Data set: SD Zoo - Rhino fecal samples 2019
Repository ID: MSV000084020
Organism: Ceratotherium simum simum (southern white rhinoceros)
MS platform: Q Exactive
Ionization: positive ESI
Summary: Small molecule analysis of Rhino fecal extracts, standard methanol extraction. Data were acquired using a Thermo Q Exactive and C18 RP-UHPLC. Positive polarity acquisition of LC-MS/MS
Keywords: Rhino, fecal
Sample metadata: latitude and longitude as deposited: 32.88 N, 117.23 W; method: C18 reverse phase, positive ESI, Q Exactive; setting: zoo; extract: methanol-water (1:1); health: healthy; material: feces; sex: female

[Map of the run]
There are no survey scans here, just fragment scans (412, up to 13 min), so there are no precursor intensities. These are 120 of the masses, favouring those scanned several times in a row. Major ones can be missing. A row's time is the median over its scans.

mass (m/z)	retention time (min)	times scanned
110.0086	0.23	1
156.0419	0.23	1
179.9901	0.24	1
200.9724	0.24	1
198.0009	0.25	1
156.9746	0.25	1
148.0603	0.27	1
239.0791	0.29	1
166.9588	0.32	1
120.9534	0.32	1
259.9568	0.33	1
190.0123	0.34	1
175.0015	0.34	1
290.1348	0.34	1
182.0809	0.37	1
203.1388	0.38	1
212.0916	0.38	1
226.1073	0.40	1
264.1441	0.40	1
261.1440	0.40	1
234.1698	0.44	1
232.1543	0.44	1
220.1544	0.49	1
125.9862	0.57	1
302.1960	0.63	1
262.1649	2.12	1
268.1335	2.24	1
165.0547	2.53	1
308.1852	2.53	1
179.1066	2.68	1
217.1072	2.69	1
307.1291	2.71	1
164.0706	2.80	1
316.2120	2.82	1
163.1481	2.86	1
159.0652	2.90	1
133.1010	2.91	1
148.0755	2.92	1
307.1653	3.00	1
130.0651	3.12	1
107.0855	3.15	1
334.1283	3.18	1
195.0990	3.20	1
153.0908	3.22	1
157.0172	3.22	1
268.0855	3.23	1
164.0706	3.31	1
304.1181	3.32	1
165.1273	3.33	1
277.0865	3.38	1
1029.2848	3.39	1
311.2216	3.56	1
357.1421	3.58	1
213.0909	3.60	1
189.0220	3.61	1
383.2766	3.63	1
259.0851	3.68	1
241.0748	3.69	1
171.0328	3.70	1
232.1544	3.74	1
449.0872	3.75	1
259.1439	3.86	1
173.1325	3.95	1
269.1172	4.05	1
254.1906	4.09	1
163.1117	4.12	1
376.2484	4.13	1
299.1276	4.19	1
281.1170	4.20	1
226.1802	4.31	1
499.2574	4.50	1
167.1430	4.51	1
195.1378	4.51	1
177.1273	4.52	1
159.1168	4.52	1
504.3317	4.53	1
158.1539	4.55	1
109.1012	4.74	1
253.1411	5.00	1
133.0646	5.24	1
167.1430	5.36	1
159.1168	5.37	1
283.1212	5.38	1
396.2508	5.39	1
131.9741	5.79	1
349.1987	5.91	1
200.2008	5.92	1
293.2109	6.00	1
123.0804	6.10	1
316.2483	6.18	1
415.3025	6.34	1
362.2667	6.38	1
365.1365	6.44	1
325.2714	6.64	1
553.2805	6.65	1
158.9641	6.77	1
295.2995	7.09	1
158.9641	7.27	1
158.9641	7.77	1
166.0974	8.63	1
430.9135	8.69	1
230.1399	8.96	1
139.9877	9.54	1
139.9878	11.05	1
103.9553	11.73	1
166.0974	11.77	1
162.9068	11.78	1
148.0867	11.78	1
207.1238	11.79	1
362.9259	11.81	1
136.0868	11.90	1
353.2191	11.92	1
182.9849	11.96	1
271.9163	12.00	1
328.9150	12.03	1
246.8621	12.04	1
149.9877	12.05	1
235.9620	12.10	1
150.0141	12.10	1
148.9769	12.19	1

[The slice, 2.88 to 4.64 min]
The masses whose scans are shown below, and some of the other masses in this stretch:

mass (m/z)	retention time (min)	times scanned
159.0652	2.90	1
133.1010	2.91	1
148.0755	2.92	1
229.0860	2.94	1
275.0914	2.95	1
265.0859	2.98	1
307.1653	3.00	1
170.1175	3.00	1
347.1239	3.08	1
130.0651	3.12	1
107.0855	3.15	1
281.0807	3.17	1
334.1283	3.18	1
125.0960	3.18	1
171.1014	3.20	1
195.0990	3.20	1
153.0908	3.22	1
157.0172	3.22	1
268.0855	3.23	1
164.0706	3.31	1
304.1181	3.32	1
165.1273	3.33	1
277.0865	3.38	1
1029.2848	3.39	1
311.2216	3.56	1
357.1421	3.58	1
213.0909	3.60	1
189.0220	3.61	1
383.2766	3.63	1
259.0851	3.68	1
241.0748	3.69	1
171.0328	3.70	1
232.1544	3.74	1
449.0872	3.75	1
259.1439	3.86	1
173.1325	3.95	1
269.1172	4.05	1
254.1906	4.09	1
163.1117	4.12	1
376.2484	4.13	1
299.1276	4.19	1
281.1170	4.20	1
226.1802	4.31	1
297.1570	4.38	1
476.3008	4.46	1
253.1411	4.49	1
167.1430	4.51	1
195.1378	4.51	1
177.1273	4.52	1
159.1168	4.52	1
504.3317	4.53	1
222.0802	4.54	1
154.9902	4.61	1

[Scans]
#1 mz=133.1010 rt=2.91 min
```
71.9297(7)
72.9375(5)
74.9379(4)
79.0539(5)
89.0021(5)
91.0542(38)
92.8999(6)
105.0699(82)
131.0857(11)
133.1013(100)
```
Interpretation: Composition C10H13+; not identified further. Confidence 1.00.
Peaks:
  79.0539 C6H7+ (C4H6 lost)
  91.0542 C7H7+ (C3H6 lost)
  105.0699 C8H9+ (C2H4 lost)
  133.1013 C10H13+ (precursor)

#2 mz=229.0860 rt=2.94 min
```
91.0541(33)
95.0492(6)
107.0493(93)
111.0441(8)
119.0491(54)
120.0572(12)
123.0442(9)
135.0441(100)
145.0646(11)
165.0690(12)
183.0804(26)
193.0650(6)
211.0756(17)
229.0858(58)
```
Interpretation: Composition C14H13O3+; not identified further. Confidence 1.00. Class: Stilbenes.
Peaks:
  91.0541 C7H7+
  95.0492 C6H7O+
  107.0493 C7H7O+
  111.0441 C6H7O2+
  119.0491 C8H7O+
  120.0572 C8H8O+•
  123.0442 C7H7O2+
  135.0441 C8H7O2+ (C6H6O lost)
  145.0646 C10H9O+ (C4H4O2 lost)
  165.0690 C13H9+ (CH2O2 + H2O lost)
  183.0804 C13H11O+ (CH2O2 lost)
  193.0650 C14H9O+ (2 H2O lost)
  211.0756 C14H11O2+ (H2O lost)
  229.0858 C14H13O3+ (precursor)

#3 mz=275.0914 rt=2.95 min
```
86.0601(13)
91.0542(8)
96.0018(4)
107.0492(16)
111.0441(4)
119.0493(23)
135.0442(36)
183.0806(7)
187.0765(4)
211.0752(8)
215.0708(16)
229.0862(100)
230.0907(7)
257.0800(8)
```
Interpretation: Ion C15H15O5+, likely [M+H]+ of C15H14O5; structure open. Confidence 0.99. Class: Stilbenes.
Peaks:
  91.0542 C7H7+
  107.0492 C7H7O+
  119.0493 C8H7O+
  135.0442 C8H7O2+
  183.0806 C13H11O+ (C2H4O4 lost)
  211.0752 C14H11O2+ (CH2O2 + H2O lost)
  215.0708 C13H11O3+ (C2H4O2 lost)
  229.0862 C14H13O3+ (CH2O2 lost)
  257.0800 C15H13O4+ (H2O lost)

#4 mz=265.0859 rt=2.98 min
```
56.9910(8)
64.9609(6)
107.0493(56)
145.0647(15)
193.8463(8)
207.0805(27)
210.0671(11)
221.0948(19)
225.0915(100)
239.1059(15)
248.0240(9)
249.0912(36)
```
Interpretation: Ion formula probably C17H13O3+. Confidence 0.57.
Peaks:
  107.0493 C7H7O+
  145.0647 C10H9O+
  207.0805 C15H11O+ (C2H2O2 lost)
  210.0671 C14H10O2+•

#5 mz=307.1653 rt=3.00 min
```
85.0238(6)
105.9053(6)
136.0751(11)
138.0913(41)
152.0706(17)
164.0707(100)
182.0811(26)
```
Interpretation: Composition C16H23N2O4+; not identified further. Confidence 0.99.
Peaks:
  136.0751 C8H10NO+
  138.0913 C8H12NO+
  152.0706 C8H10NO2+
  164.0707 C9H10NO2+
  182.0811 C9H12NO3+

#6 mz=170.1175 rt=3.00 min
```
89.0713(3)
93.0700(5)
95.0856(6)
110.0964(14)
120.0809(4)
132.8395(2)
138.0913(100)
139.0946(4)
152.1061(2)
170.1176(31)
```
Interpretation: Ion C9H16NO2+, likely [M+H]+ of C9H15NO2; structure open. Confidence 0.75.
Peaks:
  93.0700 C7H9+ (C2H7NO2 lost)
  95.0856 C7H11+ (C2H5NO2 lost)
  110.0964 C7H12N+ (C2H4O2 lost)
  138.0913 C8H12NO+ (CH4O lost)
  170.1176 C9H16NO2+ (precursor)

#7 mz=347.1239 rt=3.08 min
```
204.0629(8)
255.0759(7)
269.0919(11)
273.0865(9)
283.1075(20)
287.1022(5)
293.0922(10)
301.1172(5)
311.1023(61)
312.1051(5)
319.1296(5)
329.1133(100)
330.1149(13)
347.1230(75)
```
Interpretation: Ion C17H19N2O6+, likely [M+H]+ of C17H18N2O6; structure open. Confidence 0.90.
Peaks:
  255.0759 C14H11N2O3+ (C3H8O3 lost)
  269.0919 C15H13N2O3+ (C2H6O3 lost)
  273.0865 C14H13N2O4+ (C3H6O2 lost)
  283.1075 C16H15N2O3+ (CH2O2 + H2O lost)
  287.1022 C15H15N2O4+ (C2H4O2 lost)
  293.0922 C17H13N2O3+ (3 H2O lost)
  311.1023 C17H15N2O4+ (2 H2O lost)
  319.1296 C16H19N2O5+ (CO lost)
  329.1133 C17H17N2O5+ (H2O lost)
  347.1230 C17H19N2O6+ (precursor)
Chance of each structure for C17H18N2O6 [M+H]+:
  O=Cc1cc(CCC(=O)O)c(Cc2[nH]c(C=O)cc2CCC(=O)O)[nH]1: 0.21
  none of these: 0.79

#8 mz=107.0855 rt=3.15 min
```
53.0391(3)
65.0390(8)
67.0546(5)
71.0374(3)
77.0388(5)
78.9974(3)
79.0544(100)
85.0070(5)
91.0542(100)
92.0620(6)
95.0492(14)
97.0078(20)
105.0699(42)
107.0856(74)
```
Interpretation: Composition C8H11+; not identified further. Confidence 1.00.
Peaks:
  65.0390 C5H5+ (C3H6 lost)
  67.0546 C5H7+ (C3H4 lost)
  77.0388 C6H5+ (C2H6 lost)
  79.0544 C6H7+ (C2H4 lost)
  91.0542 C7H7+ (CH4 lost)
  107.0856 C8H11+ (precursor)

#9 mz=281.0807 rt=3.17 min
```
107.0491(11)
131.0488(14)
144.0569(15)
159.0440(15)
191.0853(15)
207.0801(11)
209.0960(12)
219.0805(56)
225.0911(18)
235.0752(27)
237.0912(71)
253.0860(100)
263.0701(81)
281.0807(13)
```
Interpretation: Composition C17H13O4+; not identified further. Confidence 1.00. Class: Naphthalenes.
Peaks:
  107.0491 C7H7O+
  131.0488 C9H7O+
  144.0569 C10H8O+•
  159.0440 C10H7O2+
  191.0853 C15H11+ (C2H2O4 lost)
  207.0801 C15H11O+ (C2H2O3 lost)
  209.0960 C15H13O+ (C2O3 lost)
  219.0805 C16H11O+ (CH2O3 lost)
  225.0911 C15H13O2+ (C2O2 lost)
  235.0752 C16H11O2+ (CH2O2 lost)
  237.0912 C16H13O2+ (CO2 lost)
  253.0860 C16H13O3+ (CO lost)
  263.0701 C17H11O3+ (H2O lost)
  281.0807 C17H13O4+ (precursor)

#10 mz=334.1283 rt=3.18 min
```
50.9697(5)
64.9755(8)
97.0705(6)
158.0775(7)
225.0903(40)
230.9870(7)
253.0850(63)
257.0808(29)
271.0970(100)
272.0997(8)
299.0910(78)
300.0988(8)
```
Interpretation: Ion C17H20NO6+, likely [M+NH4]+ of C17H16O6; structure open. Confidence 0.98.
Peaks:
  225.0903 C15H13O2+
  257.0808 C15H13O4+ (C2H7NO2 lost)
  271.0970 C16H15O4+ (CH5NO2 lost)
  299.0910 C17H15O5+ (H2O + NH3 lost)
Chance of each structure for C17H16O6 [M+NH4]+:
  O=C(O)Cc1cc(Cc2ccc(O)c(CC(=O)O)c2)ccc1O: 0.20
  O=C(O)CCc1ccc(O)c(-c2cc(CC(=O)O)ccc2O)c1 (in silico): 0.04
  none of these: 0.76

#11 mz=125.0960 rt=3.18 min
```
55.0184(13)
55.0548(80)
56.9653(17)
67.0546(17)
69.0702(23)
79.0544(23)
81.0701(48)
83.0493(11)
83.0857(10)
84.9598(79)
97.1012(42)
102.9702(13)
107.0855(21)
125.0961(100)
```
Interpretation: Composition C8H13O+; not identified further. Confidence 1.00.
Peaks:
  55.0184 C3H3O+ (C5H10 lost)
  55.0548 C4H7+ (C4H6O lost)
  67.0546 C5H7+ (C3H6O lost)
  69.0702 C5H9+ (C3H4O lost)
  79.0544 C6H7+ (C2H6O lost)
  81.0701 C6H9+ (C2H4O lost)
  83.0493 C5H7O+ (C3H6 lost)
  83.0857 C6H11+ (C2H2O lost)
  97.1012 C7H13+ (CO lost)
  107.0855 C8H11+ (H2O lost)
  125.0961 C8H13O+ (precursor)

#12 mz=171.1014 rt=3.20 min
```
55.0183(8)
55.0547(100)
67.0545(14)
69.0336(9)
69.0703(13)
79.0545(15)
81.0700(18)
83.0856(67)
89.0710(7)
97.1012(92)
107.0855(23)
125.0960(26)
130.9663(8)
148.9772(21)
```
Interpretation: Composition C9H15O3+; not identified further. Confidence 1.00. Class: Lactones.
Peaks:
  55.0183 C3H3O+
  55.0547 C4H7+
  67.0545 C5H7+
  69.0336 C4H5O+
  69.0703 C5H9+
  79.0545 C6H7+ (C3H8O3 lost)
  81.0700 C6H9+ (C3H6O3 lost)
  83.0856 C6H11+ (C3H4O3 lost)
  97.1012 C7H13+ (C2H2O3 lost)
  107.0855 C8H11+ (CH2O2 + H2O lost)
  125.0960 C8H13O+ (CH2O2 lost)

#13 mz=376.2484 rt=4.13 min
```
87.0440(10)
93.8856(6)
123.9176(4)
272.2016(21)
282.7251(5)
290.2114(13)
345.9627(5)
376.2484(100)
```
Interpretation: Ion formula probably C22H34NO4+. Confidence 0.70.
Peaks:
  87.0440 C4H7O2+
  272.2016 C18H26NO+
  290.2114 C18H28NO2+ (C4H6O2 lost)
  376.2484 C22H34NO4+ (precursor)

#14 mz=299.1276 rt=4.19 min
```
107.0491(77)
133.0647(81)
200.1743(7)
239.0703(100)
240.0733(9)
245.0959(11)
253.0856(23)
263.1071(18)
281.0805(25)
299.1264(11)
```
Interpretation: Likely Enterolactone, O=C1OCC(Cc2cccc(O)c2)C1Cc1cccc(O)c1 (C18H18O4, [M+H]+). Confidence 0.83. Class: Furanoid lignans.
Peaks:
  107.0491 C7H7O+
  133.0647 C9H9O+
  239.0703 C15H11O3+ (C3H8O lost)
  245.0959 C18H13O+ (3 H2O lost)
  253.0856 C16H13O3+ (C2H6O lost)
  263.1071 C18H15O2+ (2 H2O lost)
  299.1264 C18H19O4+ (precursor)
Chance of each structure for C18H18O4 [M+H]+:
  Enterolactone, O=C1OCC(Cc2cccc(O)c2)C1Cc1cccc(O)c1: 0.83
  none of these: 0.17

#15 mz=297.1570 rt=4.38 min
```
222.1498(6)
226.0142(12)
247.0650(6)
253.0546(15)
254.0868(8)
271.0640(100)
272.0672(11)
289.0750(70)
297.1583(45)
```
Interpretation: Probably not a sample metabolite as such: magnesium adduct ion, MgC9H27N3O4S+. Confidence 0.55.

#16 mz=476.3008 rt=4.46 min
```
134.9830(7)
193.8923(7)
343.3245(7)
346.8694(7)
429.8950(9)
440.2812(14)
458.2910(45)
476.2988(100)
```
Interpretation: Ion formula probably C27H42NO6+. Confidence 0.83.
Peaks:
  343.3245 C24H41N+•
  440.2812 C27H38NO4+ (2 H2O lost)
  458.2910 C27H40NO5+ (H2O lost)
  476.2988 C27H42NO6+ (precursor)
Chance of each structure:
  Zygadenine, CC1CCC2N(C1)CC1C(C(O)C(O)C3(O)C1CC14OC5(O)C(O)CCC1(C)C5CCC34)C2(C)O as [M+H-H2O]+: 0.09
  CC1CN(CC(=O)C2CCC3(O)C4=CC(=O)C5CC(O)C(O)CC5(C)C4CCC23C)CC(C)O1 as [M+H]+: 0.03
  none of these: 0.88

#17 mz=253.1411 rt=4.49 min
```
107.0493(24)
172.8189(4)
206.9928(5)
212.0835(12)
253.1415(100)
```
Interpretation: Composition C12H22NaO4+; not identified further. A better scan would help confirm this. Confidence 0.92.
Peaks:
  107.0493 C7H7O+
  253.1415 C12H22NaO4+ (precursor)

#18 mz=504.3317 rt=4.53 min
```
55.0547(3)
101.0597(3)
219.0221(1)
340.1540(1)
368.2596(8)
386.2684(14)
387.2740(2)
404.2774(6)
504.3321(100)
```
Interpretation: Ion C29H46NO6+, likely [M+H]+ of C29H45NO6; structure open. Confidence 0.76.
Peaks:
  55.0547 C4H7+
  101.0597 C5H9O2+
  368.2596 C24H34NO2+
  386.2684 C24H36NO3+
  504.3321 C29H46NO6+ (precursor)

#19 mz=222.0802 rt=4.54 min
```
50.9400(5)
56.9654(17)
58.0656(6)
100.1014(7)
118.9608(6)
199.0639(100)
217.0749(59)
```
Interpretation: Probably not a sample metabolite as such: calcium adduct ion, CaC10H16NO2+. Confidence 0.53.

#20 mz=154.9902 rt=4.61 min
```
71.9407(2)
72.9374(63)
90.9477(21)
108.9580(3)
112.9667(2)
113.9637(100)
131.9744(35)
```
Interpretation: Likely inorganic or metal-containing ion. Confidence 0.80.

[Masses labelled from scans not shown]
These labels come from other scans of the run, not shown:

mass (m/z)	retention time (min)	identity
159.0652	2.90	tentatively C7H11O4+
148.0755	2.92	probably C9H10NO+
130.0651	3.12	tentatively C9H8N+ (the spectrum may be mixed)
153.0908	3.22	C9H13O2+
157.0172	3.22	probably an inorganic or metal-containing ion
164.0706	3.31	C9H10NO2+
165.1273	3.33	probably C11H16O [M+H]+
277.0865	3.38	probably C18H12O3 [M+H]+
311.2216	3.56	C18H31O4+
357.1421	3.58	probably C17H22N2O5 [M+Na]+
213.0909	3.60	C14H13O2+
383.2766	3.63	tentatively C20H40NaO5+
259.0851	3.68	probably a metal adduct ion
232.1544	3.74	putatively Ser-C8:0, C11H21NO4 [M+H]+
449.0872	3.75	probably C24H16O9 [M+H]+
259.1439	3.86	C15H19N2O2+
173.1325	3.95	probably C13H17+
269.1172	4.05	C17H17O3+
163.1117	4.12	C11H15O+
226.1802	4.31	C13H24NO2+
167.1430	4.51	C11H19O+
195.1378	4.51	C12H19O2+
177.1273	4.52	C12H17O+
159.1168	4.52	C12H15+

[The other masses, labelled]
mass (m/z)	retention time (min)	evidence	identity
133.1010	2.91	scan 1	C10H13+
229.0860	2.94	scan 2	C14H13O3+
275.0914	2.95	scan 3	probably C15H14O5 [M+H]+
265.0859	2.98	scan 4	tentatively C17H13O3+
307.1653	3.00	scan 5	C16H23N2O4+
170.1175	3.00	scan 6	probably C9H15NO2 [M+H]+
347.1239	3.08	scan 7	probably C17H18N2O6 [M+H]+
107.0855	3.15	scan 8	C8H11+
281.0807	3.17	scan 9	C17H13O4+
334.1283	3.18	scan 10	probably C17H16O6 [M+NH4]+
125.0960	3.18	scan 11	C8H13O+
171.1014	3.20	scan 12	C9H15O3+
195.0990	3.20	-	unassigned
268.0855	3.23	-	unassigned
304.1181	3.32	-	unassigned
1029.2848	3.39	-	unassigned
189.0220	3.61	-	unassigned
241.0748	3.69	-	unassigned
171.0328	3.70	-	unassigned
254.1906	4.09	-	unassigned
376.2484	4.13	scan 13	tentatively C22H34NO4+
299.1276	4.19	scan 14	likely Enterolactone, C18H18O4 [M+H]+
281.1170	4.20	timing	probably [M+H-H2O]+ of the molecule that gives 299.1276 (likely Enterolactone)
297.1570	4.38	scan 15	probably a magnesium adduct ion
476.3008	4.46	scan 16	tentatively C27H42NO6+
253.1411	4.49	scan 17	probably C12H22NaO4+
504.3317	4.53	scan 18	probably C29H45NO6 [M+H]+
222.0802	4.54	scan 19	probably a calcium adduct ion
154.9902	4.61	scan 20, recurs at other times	probably an inorganic or metal-containing ion (perhaps background, or a peak's tail)

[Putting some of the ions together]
- At 4.19 min, 2 masses probably come from one molecule, likely Enterolactone (C18H18O4): 299.1276 [M+H]+ and 281.1170 [M+H-H2O]+.